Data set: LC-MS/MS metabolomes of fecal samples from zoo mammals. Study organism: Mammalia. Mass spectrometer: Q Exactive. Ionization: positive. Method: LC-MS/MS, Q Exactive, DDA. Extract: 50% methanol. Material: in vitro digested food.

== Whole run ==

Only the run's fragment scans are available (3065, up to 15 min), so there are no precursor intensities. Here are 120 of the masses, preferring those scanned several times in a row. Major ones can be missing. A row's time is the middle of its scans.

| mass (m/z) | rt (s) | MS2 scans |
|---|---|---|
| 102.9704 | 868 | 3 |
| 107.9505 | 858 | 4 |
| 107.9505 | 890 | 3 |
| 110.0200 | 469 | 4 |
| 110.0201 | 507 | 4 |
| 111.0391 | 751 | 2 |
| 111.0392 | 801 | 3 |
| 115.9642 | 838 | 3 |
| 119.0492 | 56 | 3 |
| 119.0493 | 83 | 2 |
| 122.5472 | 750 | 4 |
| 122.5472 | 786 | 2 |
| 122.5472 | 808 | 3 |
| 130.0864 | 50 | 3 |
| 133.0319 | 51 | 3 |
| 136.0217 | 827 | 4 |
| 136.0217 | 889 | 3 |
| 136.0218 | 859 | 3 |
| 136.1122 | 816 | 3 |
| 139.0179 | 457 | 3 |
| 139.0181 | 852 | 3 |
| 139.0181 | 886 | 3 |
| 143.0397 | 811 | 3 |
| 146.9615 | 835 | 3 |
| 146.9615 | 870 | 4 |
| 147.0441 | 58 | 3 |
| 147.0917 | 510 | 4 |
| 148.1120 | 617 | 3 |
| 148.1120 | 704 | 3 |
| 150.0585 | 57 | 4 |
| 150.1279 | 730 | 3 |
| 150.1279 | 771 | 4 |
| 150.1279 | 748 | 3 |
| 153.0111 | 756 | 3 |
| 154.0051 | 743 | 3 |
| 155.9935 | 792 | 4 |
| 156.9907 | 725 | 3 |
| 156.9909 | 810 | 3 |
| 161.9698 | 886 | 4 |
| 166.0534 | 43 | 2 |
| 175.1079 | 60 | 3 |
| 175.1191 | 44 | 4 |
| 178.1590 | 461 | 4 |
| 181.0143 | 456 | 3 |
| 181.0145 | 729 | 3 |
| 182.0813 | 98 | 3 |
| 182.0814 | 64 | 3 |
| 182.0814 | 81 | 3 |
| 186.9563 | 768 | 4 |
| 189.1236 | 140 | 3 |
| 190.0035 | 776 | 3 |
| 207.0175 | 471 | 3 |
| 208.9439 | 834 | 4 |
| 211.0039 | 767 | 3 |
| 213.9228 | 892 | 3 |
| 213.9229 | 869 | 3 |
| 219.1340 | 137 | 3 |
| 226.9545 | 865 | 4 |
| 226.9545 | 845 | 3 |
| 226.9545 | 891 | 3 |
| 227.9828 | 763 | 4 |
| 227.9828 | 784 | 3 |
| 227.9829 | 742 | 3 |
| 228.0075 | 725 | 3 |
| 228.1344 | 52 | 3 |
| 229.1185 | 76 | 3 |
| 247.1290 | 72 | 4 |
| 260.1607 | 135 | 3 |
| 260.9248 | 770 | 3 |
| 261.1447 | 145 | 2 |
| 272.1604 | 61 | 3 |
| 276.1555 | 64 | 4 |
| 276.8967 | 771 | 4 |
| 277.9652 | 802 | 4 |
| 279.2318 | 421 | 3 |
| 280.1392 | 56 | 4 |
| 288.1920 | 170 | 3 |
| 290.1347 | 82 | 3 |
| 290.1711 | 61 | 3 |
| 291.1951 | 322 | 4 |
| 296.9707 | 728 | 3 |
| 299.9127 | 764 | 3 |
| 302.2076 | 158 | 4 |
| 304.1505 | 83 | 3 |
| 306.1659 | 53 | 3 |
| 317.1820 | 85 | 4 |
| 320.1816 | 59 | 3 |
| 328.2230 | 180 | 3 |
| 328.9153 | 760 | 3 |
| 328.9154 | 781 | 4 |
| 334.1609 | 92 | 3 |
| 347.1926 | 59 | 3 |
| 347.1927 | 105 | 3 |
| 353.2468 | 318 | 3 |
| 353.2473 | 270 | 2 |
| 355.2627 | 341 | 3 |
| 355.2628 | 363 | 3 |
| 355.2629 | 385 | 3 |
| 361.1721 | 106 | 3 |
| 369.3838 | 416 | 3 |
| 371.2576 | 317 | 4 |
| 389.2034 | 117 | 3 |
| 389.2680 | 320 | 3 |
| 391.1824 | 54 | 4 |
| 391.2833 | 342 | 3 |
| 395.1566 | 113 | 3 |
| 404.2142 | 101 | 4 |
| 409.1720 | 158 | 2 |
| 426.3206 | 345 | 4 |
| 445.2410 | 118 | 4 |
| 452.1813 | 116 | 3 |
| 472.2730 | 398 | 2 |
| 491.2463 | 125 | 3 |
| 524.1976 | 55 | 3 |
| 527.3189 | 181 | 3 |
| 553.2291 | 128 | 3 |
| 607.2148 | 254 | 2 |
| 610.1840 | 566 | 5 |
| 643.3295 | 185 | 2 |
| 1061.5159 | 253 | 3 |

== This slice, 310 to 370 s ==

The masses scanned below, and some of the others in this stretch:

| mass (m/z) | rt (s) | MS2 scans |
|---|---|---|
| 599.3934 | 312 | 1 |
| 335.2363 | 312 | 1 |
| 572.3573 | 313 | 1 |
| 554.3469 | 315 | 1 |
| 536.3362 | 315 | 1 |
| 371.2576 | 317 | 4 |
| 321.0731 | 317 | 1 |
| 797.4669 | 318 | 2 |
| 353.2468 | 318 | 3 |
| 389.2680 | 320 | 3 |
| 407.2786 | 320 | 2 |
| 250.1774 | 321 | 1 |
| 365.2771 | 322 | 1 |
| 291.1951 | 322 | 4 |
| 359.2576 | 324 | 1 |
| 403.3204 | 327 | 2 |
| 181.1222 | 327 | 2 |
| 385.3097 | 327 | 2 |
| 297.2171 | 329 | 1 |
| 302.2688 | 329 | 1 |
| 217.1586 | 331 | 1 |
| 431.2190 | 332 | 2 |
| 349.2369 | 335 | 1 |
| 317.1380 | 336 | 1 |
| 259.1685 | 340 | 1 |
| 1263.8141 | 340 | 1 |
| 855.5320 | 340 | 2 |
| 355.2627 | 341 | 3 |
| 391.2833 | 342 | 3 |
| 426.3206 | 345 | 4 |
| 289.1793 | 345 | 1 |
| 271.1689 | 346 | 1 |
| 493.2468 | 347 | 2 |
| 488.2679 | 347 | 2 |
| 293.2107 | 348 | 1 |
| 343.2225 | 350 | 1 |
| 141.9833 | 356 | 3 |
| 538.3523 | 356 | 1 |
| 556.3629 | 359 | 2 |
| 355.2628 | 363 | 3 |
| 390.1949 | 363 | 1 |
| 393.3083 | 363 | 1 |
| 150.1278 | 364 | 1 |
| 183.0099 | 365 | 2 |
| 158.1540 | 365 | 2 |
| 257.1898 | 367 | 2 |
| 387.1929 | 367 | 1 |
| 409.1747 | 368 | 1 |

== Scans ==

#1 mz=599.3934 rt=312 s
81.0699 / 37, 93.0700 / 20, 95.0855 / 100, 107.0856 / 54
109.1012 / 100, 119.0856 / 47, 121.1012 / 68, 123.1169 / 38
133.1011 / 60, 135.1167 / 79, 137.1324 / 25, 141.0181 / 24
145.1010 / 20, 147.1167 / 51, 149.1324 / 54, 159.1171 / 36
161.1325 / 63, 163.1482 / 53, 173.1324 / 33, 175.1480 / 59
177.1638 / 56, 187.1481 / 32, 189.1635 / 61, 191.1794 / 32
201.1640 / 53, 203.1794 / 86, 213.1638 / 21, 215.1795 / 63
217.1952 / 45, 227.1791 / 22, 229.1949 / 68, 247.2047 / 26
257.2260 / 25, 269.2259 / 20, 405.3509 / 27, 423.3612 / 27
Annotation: [M+H-2H2O]+ of C36H58O9; a weak lead is soyasapogenol B 3-O-beta-glucuronide, CC1(C)CC(O)C2(C)CCC3(C)C(=CCC4C5(C)CCC(OC6OC(C(=O)O)C(O)C(O)C6O)C(C)(CO)C5CCC43C)C2C1 or something close to it. (p = 0.51).
Possible structures for C36H58O9 [M+H-2H2O]+ (probability):
  soyasapogenol B 3-O-beta-glucuronide, CC1(C)CC(O)C2(C)CCC3(C)C(=CCC4C5(C)CCC(OC6OC(C(=O)O)C(O)C(O)C6O)C(C)(CO)C5CCC43C)C2C1 (24%)
  not listed (76%)
Annotated peaks:
  81.0699 C6H9+
  93.0700 C7H9+
  95.0855 C7H11+
  107.0856 C8H11+
  109.1012 C8H13+
  119.0856 C9H11+
  121.1012 C9H13+
  123.1169 C9H15+
  133.1011 C10H13+
  135.1167 C10H15+
  137.1324 C10H17+
  141.0181 C6H5O4+
  145.1010 C11H13+
  147.1167 C11H15+
  149.1324 C11H17+
  159.1171 C12H15+
  161.1325 C12H17+
  163.1482 C12H19+
  173.1324 C13H17+
  175.1480 C13H19+
  177.1638 C13H21+
  187.1481 C14H19+
  189.1635 C14H21+
  191.1794 C14H23+
  201.1640 C15H21+
  203.1794 C15H23+
  213.1638 C16H21+
  215.1795 C16H23+
  217.1952 C16H25+
  227.1791 C17H23+
  229.1949 C17H25+
  247.2047 C17H27O+
  257.2260 C19H29+
  269.2259 C20H29+
  405.3509 C30H45+ loss of C6H10O7
  423.3612 C30H47O+ loss of C6H8O6

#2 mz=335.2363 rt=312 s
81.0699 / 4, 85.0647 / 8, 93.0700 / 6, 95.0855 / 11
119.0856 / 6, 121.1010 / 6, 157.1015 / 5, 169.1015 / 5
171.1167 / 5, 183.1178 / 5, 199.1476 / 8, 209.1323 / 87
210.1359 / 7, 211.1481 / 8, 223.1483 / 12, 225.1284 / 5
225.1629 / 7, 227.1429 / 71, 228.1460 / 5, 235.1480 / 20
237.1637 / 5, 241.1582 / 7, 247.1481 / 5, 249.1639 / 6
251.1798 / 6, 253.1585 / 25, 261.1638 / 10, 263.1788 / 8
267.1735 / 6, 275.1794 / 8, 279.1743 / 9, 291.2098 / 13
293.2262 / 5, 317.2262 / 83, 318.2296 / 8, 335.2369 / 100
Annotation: Tentative composition C24H31O+. May be an in-source fragment. (p = 0.85).
Annotated peaks:
  81.0699 C6H9+
  85.0647 C5H9O+
  93.0700 C7H9+
  95.0855 C7H11+
  119.0856 C9H11+
  121.1010 C9H13+
  157.1015 C12H13+ loss of C12H18O
  169.1015 C13H13+ loss of C11H18O
  171.1167 C13H15+ loss of C11H16O
  183.1178 C14H15+ loss of C10H16O
  199.1476 C15H19+ loss of C9H12O
  209.1323 C16H17+ loss of C8H14O
  211.1481 C16H19+ loss of C8H12O
  223.1483 C17H19+ loss of C7H12O
  225.1629 C17H21+ loss of C7H10O
  227.1429 C16H19O+ loss of C8H12
  235.1480 C18H19+ loss of C6H12O
  237.1637 C18H21+ loss of C6H10O
  241.1582 C17H21O+ loss of C7H10
  247.1481 C19H19+ loss of C5H12O
  249.1639 C19H21+ loss of C5H10O
  251.1798 C19H23+ loss of C5H8O
  253.1585 C18H21O+ loss of C6H10
  261.1638 C20H21+ loss of C4H10O
  263.1788 C20H23+ loss of C4H8O
  267.1735 C19H23O+ loss of C5H8
  275.1794 C21H23+ loss of C3H8O
  279.1743 C20H23O+ loss of C4H8
  291.2098 C22H27+ loss of C2H4O
  293.2262 C22H29+ loss of C2H2O
  317.2262 C24H29+ loss of H2O
  335.2369 precursor

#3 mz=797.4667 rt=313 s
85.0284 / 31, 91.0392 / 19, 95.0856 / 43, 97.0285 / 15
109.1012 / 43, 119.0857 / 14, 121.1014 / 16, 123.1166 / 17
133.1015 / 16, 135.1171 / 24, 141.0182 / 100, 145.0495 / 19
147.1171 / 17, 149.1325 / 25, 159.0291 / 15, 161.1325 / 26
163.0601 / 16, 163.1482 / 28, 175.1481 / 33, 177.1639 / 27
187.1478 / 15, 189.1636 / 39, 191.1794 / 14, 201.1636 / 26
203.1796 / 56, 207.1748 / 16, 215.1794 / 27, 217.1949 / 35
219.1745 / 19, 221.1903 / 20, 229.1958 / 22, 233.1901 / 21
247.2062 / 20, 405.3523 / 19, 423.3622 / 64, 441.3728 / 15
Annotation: [M+H]+ of C42H68O14; a weak lead is Soyasaponin III, CC1(C)CC(O)C2(C)CCC3(C)C(=CCC4C5(C)CCC(OC6OC(C(=O)O)C(O)C(O)C6OC6OC(CO)C(O)C(O)C6O)C(C)(CO)C5CCC43C)C2C1 or something close to it. (p = 0.52).
Possible structures for C42H68O14 [M+H]+ (probability):
  Soyasaponin III, CC1(C)CC(O)C2(C)CCC3(C)C(=CCC4C5(C)CCC(OC6OC(C(=O)O)C(O)C(O)C6OC6OC(CO)C(O)C(O)C6O)C(C)(CO)C5CCC43C)C2C1 (29%)
  not listed (71%)
Annotated peaks:
  85.0284 C4H5O2+
  91.0392 C3H7O3+
  95.0856 C7H11+
  97.0285 C5H5O2+
  109.1012 C8H13+
  119.0857 C9H11+
  121.1014 C9H13+
  123.1166 C9H15+
  133.1015 C10H13+
  135.1171 C10H15+
  141.0182 C6H5O4+
  145.0495 C6H9O4+
  147.1171 C11H15+
  149.1325 C11H17+
  159.0291 C6H7O5+
  161.1325 C12H17+
  163.0601 C6H11O5+
  163.1482 C12H19+
  175.1481 C13H19+
  177.1639 C13H21+
  187.1478 C14H19+
  189.1636 C14H21+
  191.1794 C14H23+
  201.1636 C15H21+
  203.1796 C15H23+
  207.1748 C14H23O+
  215.1794 C16H23+
  217.1949 C16H25+
  219.1745 C15H23O+
  221.1903 C15H25O+
  229.1958 C17H25+
  233.1901 C16H25O+
  247.2062 C17H27O+
  405.3523 C30H45+
  423.3622 C30H47O+
  441.3728 C30H49O2+

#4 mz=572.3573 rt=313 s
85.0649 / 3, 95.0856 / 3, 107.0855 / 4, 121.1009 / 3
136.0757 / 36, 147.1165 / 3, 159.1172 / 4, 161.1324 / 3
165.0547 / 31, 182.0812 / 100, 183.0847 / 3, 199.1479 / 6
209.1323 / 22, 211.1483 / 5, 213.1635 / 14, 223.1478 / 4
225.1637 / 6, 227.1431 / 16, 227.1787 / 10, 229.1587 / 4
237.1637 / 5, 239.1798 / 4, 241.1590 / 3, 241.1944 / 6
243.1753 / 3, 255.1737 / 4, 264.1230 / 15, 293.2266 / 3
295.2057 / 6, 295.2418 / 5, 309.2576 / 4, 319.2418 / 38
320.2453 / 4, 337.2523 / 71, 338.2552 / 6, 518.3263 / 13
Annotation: [M+H]+, C33H49NO7, CC(CCC(=O)NC(Cc1ccc(O)cc1)C(=O)O)C1CCC2C3C(O)CC4CC(O)CCC4(C)C3CC(O)C12C, Tyr-CA [level 2].
Annotated peaks:
  107.0855 C8H11+
  136.0757 C8H10NO+ tyrosine immonium
  147.1165 C11H15+
  159.1172 C12H15+
  161.1324 C12H17+
  165.0547 C9H9O3+ from *C(Cc1ccc(O)cc1)C(=O)O
  182.0812 C9H12NO3+ from *NC(Cc1ccc(O)cc1)C(=O)O
  199.1479 C15H19+
  209.1323 C16H17+
  211.1483 C16H19+
  213.1635 C16H21+
  223.1478 C17H19+
  225.1637 C17H21+
  227.1431 C16H19O+
  227.1787 C17H23+
  229.1587 C16H21O+
  237.1637 C18H21+
  239.1798 C18H23+
  241.1590 C17H21O+
  241.1944 C18H25+
  243.1753 C17H23O+
  255.1737 C18H23O+
  264.1230 C14H18NO4+ from *C(C)CCC(=O)NC(Cc1ccc(O)cc1)C(=O)O
  293.2266 C22H29+
  295.2057 C21H27O+
  295.2418 C22H31+
  309.2576 C23H33+
  319.2418 C24H31+
  337.2523 C24H33O+
  518.3263 C33H44NO4+ loss of 3 H2O

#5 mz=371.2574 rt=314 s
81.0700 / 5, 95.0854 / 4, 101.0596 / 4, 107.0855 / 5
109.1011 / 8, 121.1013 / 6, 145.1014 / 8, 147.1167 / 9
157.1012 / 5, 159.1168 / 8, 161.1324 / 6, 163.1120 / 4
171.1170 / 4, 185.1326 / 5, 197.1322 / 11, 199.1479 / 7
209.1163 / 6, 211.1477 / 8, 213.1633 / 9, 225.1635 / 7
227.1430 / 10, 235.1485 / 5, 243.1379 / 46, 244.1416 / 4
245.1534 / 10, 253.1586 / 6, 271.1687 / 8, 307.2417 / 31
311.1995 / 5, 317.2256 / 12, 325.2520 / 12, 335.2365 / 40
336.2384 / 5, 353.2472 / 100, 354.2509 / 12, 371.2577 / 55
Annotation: Composition C24H35O3+; not identified further. (p = 1.00). Likely class: Steroids and steroid derivatives.
Annotated peaks:
  81.0700 C6H9+
  95.0854 C7H11+
  101.0596 C5H9O2+
  107.0855 C8H11+
  109.1011 C8H13+
  121.1013 C9H13+
  145.1014 C11H13+
  147.1167 C11H15+
  157.1012 C12H13+
  159.1168 C12H15+
  161.1324 C12H17+
  171.1170 C13H15+
  185.1326 C14H17+ loss of C10H18O3
  197.1322 C15H17+ loss of C9H18O3
  199.1479 C15H19+ loss of C9H16O3
  209.1163 C12H17O3+ loss of C12H18
  211.1477 C16H19+ loss of C8H16O3
  213.1633 C16H21+ loss of C8H14O3
  225.1635 C17H21+ loss of C7H14O3
  227.1430 C16H19O+ loss of C8H16O2
  243.1379 C16H19O2+ loss of C8H16O
  245.1534 C16H21O2+ loss of C8H14O
  253.1586 C18H21O+ loss of C6H14O2
  271.1687 C18H23O2+ loss of C6H12O
  307.2417 C23H31+ loss of CH2O2 + H2O
  311.1995 C21H27O2+ loss of C3H8O
  317.2256 C24H29+ loss of 3 H2O
  325.2520 C23H33O+ loss of CH2O2
  335.2365 C24H31O+ loss of 2 H2O
  353.2472 C24H33O2+ loss of H2O
  371.2577 precursor

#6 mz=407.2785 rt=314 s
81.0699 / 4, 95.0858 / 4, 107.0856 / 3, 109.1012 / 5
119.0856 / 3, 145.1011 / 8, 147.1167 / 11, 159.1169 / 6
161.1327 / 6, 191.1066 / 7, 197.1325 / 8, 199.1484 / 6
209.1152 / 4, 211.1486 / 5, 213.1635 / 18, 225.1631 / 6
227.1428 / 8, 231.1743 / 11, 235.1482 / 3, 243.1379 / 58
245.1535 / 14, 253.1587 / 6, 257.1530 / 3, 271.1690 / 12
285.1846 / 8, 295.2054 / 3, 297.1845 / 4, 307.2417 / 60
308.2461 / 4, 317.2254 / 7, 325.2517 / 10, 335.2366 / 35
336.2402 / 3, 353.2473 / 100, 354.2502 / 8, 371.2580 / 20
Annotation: [M+H]+, C24H38O5, CC(CCC(=O)O)C1CCC2C3C(O)CC4CC(O)CCC4(C)C3CC(=O)C12C, 3-alpha-7-beta-12-keto [level 2]. Class: Steroids and steroid derivatives.
Annotated peaks:
  81.0699 C6H9+
  95.0858 C7H11+
  107.0856 C8H11+
  109.1012 C8H13+
  119.0856 C9H11+
  145.1011 C11H13+
  147.1167 C11H15+
  159.1169 C12H15+
  161.1327 C12H17+
  191.1066 C12H15O2+
  197.1325 C15H17+
  199.1484 C15H19+
  211.1486 C16H19+
  213.1635 C16H21+ loss of C8H18O5
  231.1743 C16H23O+ loss of C8H16O4
  245.1535 C16H21O2+ loss of C8H18O3
  295.2054 C21H27O+
  307.2417 C23H31+
  317.2254 C24H29+
  325.2517 C23H33O+
  335.2366 C24H31O+
  353.2473 C24H33O2+ loss of 3 H2O
  371.2580 C24H35O3+ loss of 2 H2O

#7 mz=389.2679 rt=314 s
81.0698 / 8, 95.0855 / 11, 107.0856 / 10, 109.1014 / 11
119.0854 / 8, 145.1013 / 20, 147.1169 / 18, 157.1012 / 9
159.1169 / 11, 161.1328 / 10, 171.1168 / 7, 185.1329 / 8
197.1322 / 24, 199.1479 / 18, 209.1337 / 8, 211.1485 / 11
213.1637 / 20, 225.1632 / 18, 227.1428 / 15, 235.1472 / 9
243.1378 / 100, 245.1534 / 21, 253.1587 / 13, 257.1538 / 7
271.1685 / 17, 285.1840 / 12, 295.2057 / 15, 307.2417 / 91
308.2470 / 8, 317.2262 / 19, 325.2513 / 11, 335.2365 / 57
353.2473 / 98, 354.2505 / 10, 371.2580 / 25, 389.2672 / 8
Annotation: Elutes with scan 6, and together they fit one molecule, C24H38O5, as [M+H]+ there and [M+H-H2O]+ here. So this ion is probably C24H37O4+.
Annotated peaks:
  81.0698 C6H9+
  95.0855 C7H11+
  107.0856 C8H11+
  109.1014 C8H13+
  119.0854 C9H11+
  145.1013 C11H13+
  147.1169 C11H15+
  157.1012 C12H13+
  159.1169 C12H15+
  161.1328 C12H17+
  171.1168 C13H15+
  185.1329 C14H17+
  197.1322 C15H17+ loss of C9H20O4
  199.1479 C15H19+ loss of C9H18O4
  211.1485 C16H19+ loss of C8H18O4
  213.1637 C16H21+ loss of C8H16O4
  225.1632 C17H21+ loss of C7H16O4
  227.1428 C16H19O+ loss of C8H18O3
  243.1378 C16H19O2+ loss of C8H18O2
  245.1534 C16H21O2+ loss of C8H16O2
  257.1538 C17H21O2+ loss of C7H16O2
  271.1685 C18H23O2+ loss of C6H14O2
  285.1840 C19H25O2+ loss of C5H12O2
  295.2057 C21H27O+
  307.2417 C23H31+
  317.2262 C24H29+
  325.2513 C23H33O+ loss of CH2O2 + H2O
  335.2365 C24H31O+ loss of 3 H2O
  353.2473 C24H33O2+ loss of 2 H2O
  371.2580 C24H35O3+ loss of H2O
  389.2672 precursor

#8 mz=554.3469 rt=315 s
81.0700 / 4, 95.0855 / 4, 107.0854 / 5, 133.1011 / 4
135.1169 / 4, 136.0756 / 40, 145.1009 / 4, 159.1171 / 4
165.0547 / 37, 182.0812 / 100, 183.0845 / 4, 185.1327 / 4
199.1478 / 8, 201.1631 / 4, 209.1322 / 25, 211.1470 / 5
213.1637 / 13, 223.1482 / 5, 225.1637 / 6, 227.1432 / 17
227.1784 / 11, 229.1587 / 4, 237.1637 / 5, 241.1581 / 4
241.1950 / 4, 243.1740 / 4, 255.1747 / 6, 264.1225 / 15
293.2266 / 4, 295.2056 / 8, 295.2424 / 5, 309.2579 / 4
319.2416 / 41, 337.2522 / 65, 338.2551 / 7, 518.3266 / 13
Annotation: Comes out with scan 4, and the two masses fit one molecule, C33H49NO7, as [M+H]+ there and [M+H-H2O]+ here. Neutral formula C33H49NO7 ([M+H-H2O]+); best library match Tyr-CA, SMILES C1(O)CCC2(C)C(C1)CC(O)C1C2CC(O)C2(C)C(C(C)CCC(=O)NC(Cc3ccc(O)cc3)C(=O)O)CCC12.
Annotated peaks:
  81.0700 C6H9+
  95.0855 C7H11+
  107.0854 C8H11+
  136.0756 C8H10NO+ tyrosine immonium
  145.1009 C11H13+
  159.1171 C12H15+
  165.0547 C9H9O3+ from *C(Cc1ccc(O)cc1)C(=O)O
  182.0812 C9H12NO3+ from *NC(Cc1ccc(O)cc1)C(=O)O
  185.1327 C14H17+
  199.1478 C15H19+
  201.1631 C15H21+
  209.1322 C16H17+
  213.1637 C16H21+
  223.1482 C17H19+
  225.1637 C17H21+
  227.1432 C16H19O+
  227.1784 C17H23+
  229.1587 C16H21O+
  237.1637 C18H21+
  241.1581 C17H21O+
  241.1950 C18H25+
  243.1740 C17H23O+
  255.1747 C18H23O+
  264.1225 C14H18NO4+ from *C(C)CCC(=O)NC(Cc1ccc(O)cc1)C(=O)O
  293.2266 C22H29+
  295.2056 C21H27O+
  295.2424 C22H31+
  309.2579 C23H33+
  319.2416 C24H31+
  337.2522 C24H33O+
  518.3266 C33H44NO4+ loss of 2 H2O

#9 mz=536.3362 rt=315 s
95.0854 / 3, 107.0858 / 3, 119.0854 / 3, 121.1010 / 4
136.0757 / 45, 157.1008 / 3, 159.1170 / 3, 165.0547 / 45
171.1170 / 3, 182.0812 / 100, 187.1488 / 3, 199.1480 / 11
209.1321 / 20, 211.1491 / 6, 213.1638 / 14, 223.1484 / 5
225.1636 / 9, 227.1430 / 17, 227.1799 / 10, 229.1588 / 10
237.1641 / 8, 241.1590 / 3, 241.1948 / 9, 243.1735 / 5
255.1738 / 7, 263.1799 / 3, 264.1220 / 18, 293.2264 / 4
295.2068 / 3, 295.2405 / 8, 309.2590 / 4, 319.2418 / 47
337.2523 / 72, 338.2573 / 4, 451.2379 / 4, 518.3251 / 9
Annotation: Appears at about the same time as scan 4, and the two masses fit one molecule, C33H49NO7, as [M+H]+ there and [M+H-2H2O]+ here. Putatively Tyr-CA (C33H49NO7, [M+H-2H2O]+): CC(CCC(=O)NC(Cc1ccc(O)cc1)C(=O)O)C1CCC2C3C(O)CC4CC(O)CCC4(C)C3CC(O)C12C.
Annotated peaks:
  119.0854 C9H11+
  136.0757 C8H10NO+ tyrosine immonium
  157.1008 C12H13+
  159.1170 C12H15+
  165.0547 C9H9O3+ from *C(Cc1ccc(O)cc1)C(=O)O
  171.1170 C13H15+
  182.0812 C9H12NO3+ from *NC(Cc1ccc(O)cc1)C(=O)O
  187.1488 C14H19+
  199.1480 C15H19+
  209.1321 C16H17+
  211.1491 C16H19+
  213.1638 C16H21+
  223.1484 C17H19+
  225.1636 C17H21+
  227.1430 C16H19O+
  227.1799 C17H23+
  229.1588 C16H21O+
  237.1641 C18H21+
  241.1948 C18H25+
  243.1735 C17H23O+
  255.1738 C18H23O+
  263.1799 C20H23+
  264.1220 C14H18NO4+ from *C(C)CCC(=O)NC(Cc1ccc(O)cc1)C(=O)O
  293.2264 C22H29+
  295.2068 C21H27O+
  319.2418 C24H31+
  337.2523 C24H33O+ loss of C9H13NO4
  518.3251 C33H44NO4+ loss of H2O

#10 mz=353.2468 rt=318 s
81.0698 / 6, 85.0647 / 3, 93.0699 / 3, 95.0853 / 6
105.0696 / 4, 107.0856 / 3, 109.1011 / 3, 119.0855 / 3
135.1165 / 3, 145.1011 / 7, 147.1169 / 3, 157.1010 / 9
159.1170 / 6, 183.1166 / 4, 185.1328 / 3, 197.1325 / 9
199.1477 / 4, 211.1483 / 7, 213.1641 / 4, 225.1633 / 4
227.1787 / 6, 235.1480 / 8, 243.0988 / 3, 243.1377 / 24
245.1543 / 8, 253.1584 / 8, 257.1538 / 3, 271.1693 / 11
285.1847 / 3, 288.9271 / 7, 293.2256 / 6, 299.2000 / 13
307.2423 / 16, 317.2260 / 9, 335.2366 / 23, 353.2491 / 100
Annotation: Composition C24H33O2+; not identified further. (p = 1.00). Likely class: Steroids and steroid derivatives.
Annotated peaks:
  81.0698 C6H9+
  85.0647 C5H9O+
  93.0699 C7H9+
  95.0853 C7H11+
  105.0696 C8H9+
  107.0856 C8H11+
  109.1011 C8H13+
  119.0855 C9H11+
  135.1165 C10H15+
  145.1011 C11H13+
  147.1169 C11H15+
  157.1010 C12H13+ loss of C12H20O2
  159.1170 C12H15+ loss of C12H18O2
  183.1166 C14H15+ loss of C10H18O2
  185.1328 C14H17+ loss of C10H16O2
  197.1325 C15H17+ loss of C9H16O2
  199.1477 C15H19+ loss of C9H14O2
  211.1483 C16H19+ loss of C8H14O2
  213.1641 C16H21+ loss of C8H12O2
  225.1633 C17H21+ loss of C7H12O2
  227.1787 C17H23+ loss of C7H10O2
  235.1480 C18H19+ loss of C6H14O2
  243.1377 C16H19O2+ loss of C8H14
  245.1543 C16H21O2+ loss of C8H12
  253.1584 C18H21O+ loss of C6H12O
  257.1538 C17H21O2+ loss of C7H12
  271.1693 C18H23O2+ loss of C6H10
  285.1847 C19H25O2+ loss of C5H8
  293.2256 C22H29+ loss of C2H4O2
  299.2000 C20H27O2+ loss of C4H6
  307.2423 C23H31+ loss of CH2O2
  317.2260 C24H29+ loss of 2 H2O
  335.2366 C24H31O+ loss of H2O
  353.2491 precursor

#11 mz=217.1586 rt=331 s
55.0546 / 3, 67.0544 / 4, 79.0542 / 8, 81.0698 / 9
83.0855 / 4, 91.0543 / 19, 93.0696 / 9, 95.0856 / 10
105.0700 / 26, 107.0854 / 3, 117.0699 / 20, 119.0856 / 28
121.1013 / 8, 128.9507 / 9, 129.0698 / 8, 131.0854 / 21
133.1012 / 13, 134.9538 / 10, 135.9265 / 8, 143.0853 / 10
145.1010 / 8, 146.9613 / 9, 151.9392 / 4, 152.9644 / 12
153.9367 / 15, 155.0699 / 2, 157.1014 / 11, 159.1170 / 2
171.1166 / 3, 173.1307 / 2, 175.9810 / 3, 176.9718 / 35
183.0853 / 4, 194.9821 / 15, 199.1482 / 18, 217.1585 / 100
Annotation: Composition C15H21O+; not identified further. (p = 1.00).
Annotated peaks:
  55.0546 C4H7+ loss of C11H14O
  67.0544 C5H7+ loss of C10H14O
  79.0542 C6H7+ loss of C9H14O
  81.0698 C6H9+ loss of C9H12O
  83.0855 C6H11+ loss of C9H10O
  91.0543 C7H7+ loss of C8H14O
  93.0696 C7H9+ loss of C8H12O
  95.0856 C7H11+ loss of C8H10O
  105.0700 C8H9+ loss of C7H12O
  107.0854 C8H11+ loss of C7H10O
  117.0699 C9H9+ loss of C6H12O
  119.0856 C9H11+ loss of C6H10O
  121.1013 C9H13+ loss of C6H8O
  129.0698 C10H9+ loss of C5H12O
  131.0854 C10H11+ loss of C5H10O
  133.1012 C10H13+ loss of C5H8O
  143.0853 C11H11+ loss of C4H10O
  145.1010 C11H13+ loss of C4H8O
  157.1014 C12H13+ loss of C3H8O
  159.1170 C12H15+ loss of C3H6O
  171.1166 C13H15+ loss of C2H6O
  199.1482 C15H19+ loss of H2O
  217.1585 precursor

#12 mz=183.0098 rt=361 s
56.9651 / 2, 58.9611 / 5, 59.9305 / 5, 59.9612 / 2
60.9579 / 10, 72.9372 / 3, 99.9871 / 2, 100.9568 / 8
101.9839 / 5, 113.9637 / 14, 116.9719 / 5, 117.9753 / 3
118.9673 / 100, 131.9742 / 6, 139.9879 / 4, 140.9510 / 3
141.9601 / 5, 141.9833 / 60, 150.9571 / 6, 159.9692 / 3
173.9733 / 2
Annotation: Reads as inorganic or metal-containing ion. (p = 0.80)

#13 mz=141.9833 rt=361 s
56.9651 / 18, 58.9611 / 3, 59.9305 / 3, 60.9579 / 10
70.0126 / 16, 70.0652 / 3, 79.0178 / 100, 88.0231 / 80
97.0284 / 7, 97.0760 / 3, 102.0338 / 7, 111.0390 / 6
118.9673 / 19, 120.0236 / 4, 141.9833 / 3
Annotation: Reads as inorganic or metal-containing ion. This scan alone may not settle the call. (p = 0.78)

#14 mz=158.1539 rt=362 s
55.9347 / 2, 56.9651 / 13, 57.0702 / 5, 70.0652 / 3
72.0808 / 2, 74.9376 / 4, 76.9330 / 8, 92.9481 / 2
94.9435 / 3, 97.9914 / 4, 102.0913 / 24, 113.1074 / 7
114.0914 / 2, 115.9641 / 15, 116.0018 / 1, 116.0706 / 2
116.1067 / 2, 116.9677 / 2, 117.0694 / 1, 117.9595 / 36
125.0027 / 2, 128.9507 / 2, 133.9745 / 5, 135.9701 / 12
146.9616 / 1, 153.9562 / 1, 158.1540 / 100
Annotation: Tentative composition C9H20NO+. This spectrum alone may not be enough to confirm it.

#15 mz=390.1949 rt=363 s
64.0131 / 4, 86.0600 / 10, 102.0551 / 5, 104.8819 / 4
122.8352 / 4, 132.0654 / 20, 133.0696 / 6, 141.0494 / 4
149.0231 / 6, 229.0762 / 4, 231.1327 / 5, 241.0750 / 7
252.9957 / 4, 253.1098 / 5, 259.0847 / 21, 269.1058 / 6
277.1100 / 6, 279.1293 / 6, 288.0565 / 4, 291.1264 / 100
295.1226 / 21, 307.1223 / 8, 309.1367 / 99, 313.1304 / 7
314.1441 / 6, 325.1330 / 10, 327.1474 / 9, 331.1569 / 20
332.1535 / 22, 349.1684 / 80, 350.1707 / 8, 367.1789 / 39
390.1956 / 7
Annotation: By mass alone: 132.0654 C5H10NO3+, 86.0600 C4H8NO+. Candidate ion formulas, none certain: C18H32NO6S+, score 0.10. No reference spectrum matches.

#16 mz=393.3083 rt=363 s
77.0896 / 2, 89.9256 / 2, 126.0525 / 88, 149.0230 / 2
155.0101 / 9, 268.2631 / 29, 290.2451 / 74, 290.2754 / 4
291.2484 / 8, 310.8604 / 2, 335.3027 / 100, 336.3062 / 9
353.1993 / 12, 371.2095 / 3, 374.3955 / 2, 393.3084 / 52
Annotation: [M+Na]+ of C21H42N2O3; probably Myristamidopropyl betaine, CCCCCCCCCCCCCC(=O)NCCC[N+](C)(C)CC(=O)[O-] or a near isomer. (p = 0.73).
Annotated peaks:
  126.0525 C4H9NNaO2+
  268.2631 C17H34NO+ loss of C4H8NNaO2
  290.2451 C17H33NNaO+ loss of C4H9NO2
  335.3027 C19H40N2NaO+ loss of C2H2O2
  393.3084 precursor

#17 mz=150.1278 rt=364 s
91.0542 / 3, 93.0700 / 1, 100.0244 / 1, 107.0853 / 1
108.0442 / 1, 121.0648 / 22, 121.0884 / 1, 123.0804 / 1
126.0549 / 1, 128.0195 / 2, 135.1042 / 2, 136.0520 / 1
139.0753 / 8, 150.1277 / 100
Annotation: Composition C10H16N+; not identified further.

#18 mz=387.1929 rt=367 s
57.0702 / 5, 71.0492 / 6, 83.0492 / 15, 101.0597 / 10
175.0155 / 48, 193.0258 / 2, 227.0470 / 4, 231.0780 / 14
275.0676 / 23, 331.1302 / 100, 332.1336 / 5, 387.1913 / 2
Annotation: Neutral losses: C4H8 to 331.1302. Candidate ion formulas, none certain: C19H32O6P+, score 0.53. Assuming C19H32O6P+: assigned ions: 331.1302 C15H24O6P+, 275.0676 C11H16O6P+, 231.0780 C10H16O4P+, 227.0470 C10H12O4P+, 175.0155 C6H8O4P+, 101.0597 C5H9O2+, 83.0492 C5H7O+, 71.0492 C4H7O+, 57.0702 C4H9+. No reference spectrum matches.

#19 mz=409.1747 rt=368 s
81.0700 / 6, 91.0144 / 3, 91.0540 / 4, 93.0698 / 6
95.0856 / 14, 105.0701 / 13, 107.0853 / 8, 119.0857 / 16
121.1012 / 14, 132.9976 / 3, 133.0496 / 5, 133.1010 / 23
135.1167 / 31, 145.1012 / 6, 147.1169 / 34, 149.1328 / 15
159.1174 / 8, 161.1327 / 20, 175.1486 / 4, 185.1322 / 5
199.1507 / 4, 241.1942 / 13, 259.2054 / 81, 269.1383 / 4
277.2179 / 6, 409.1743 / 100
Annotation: By mass alone: 161.1327 C12H17+, 159.1174 C12H15+, 149.1328 C11H17+, 147.1169 C11H15+, 145.1012 C11H13+, 135.1167 C10H15+, 133.1010 C10H13+, 133.0496 C5H9O4+, 121.1012 C9H13+, 119.0857 C9H11+, 107.0853 C8H11+, 105.0701 C8H9+, 95.0856 C7H11+, 93.0698 C7H9+, 81.0700 C6H9+. No formula scored well. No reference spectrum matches.

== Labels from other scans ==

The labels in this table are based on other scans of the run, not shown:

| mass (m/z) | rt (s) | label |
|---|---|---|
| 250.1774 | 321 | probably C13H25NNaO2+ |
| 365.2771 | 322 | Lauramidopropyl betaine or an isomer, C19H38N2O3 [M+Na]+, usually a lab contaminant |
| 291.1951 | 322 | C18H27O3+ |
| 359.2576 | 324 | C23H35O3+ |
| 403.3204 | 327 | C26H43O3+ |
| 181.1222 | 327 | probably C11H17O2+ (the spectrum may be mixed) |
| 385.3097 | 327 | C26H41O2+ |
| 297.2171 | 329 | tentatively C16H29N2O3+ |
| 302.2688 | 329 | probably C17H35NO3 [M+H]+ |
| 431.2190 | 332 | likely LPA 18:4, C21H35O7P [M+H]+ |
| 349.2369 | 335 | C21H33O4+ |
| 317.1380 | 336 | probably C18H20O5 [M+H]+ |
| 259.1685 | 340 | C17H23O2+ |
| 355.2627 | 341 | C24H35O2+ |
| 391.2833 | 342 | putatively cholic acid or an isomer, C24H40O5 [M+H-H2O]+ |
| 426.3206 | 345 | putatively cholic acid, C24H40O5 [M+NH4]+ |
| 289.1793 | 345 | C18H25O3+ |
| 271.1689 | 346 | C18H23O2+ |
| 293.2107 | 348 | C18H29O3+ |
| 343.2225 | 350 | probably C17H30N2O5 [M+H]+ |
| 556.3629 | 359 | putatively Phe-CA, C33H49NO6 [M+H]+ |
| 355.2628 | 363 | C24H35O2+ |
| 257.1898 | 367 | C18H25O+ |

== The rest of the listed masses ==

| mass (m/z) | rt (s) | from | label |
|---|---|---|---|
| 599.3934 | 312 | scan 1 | tentatively soyasapogenol B 3-O-beta-glucuronide or an isomer, C36H58O9 [M+H-2H2O]+ |
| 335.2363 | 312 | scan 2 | tentatively C24H31O+ |
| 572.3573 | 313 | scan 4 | putatively Tyr-CA, C33H49NO7 [M+H]+ |
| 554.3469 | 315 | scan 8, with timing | probably [M+H-H2O]+ of the molecule that gives 572.3573 (putatively Tyr-CA) |
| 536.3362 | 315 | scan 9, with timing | probably [M+H-2H2O]+ of the molecule that gives 572.3573 (putatively Tyr-CA) |
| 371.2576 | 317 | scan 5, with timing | probably [M+H-2H2O]+ of the molecule that gives 407.2786 (putatively 3-alpha-7-beta-12-keto) |
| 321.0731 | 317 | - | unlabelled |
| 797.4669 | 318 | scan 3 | tentatively Soyasaponin III or an isomer, C42H68O14 [M+H]+ |
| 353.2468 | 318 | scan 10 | C24H33O2+ |
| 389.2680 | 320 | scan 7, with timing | probably [M+H-H2O]+ of the molecule that gives 407.2786 (putatively 3-alpha-7-beta-12-keto) |
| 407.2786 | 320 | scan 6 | putatively 3-alpha-7-beta-12-keto, C24H38O5 [M+H]+ |
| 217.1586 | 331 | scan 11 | C15H21O+ |
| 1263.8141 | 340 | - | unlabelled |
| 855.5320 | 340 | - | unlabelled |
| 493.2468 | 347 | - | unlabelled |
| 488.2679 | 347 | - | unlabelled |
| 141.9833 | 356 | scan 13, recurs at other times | probably an inorganic or metal-containing ion (perhaps background, or a peak's tail) |
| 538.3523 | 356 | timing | probably [M+H-H2O]+ of the molecule that gives 556.3629 (putatively Phe-CA) |
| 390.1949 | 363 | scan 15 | unlabelled |
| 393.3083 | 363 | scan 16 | likely Myristamidopropyl betaine or an isomer, C21H42N2O3 [M+Na]+, usually a lab contaminant |
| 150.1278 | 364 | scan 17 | probably C10H16N+ |
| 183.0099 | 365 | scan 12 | probably an inorganic or metal-containing ion |
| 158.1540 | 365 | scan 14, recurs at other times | tentatively C9H20NO+ (perhaps background, or a peak's tail) |
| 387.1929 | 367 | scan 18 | unlabelled |
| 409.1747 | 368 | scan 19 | unlabelled |

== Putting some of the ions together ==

- At 313 s, 3 masses probably come from one molecule, putatively Tyr-CA (C33H49NO7): 572.3573 [M+H]+, 554.3469 [M+H-H2O]+ and 536.3362 [M+H-2H2O]+.
- At 320 s, 3 masses probably come from one molecule, putatively 3-alpha-7-beta-12-keto (C24H38O5): 407.2786 [M+H]+, 389.2680 [M+H-H2O]+ and 371.2576 [M+H-2H2O]+.
- At 359 s, 2 masses probably come from one molecule, putatively Phe-CA (C33H49NO6): 556.3629 [M+H]+ and 538.3523 [M+H-H2O]+.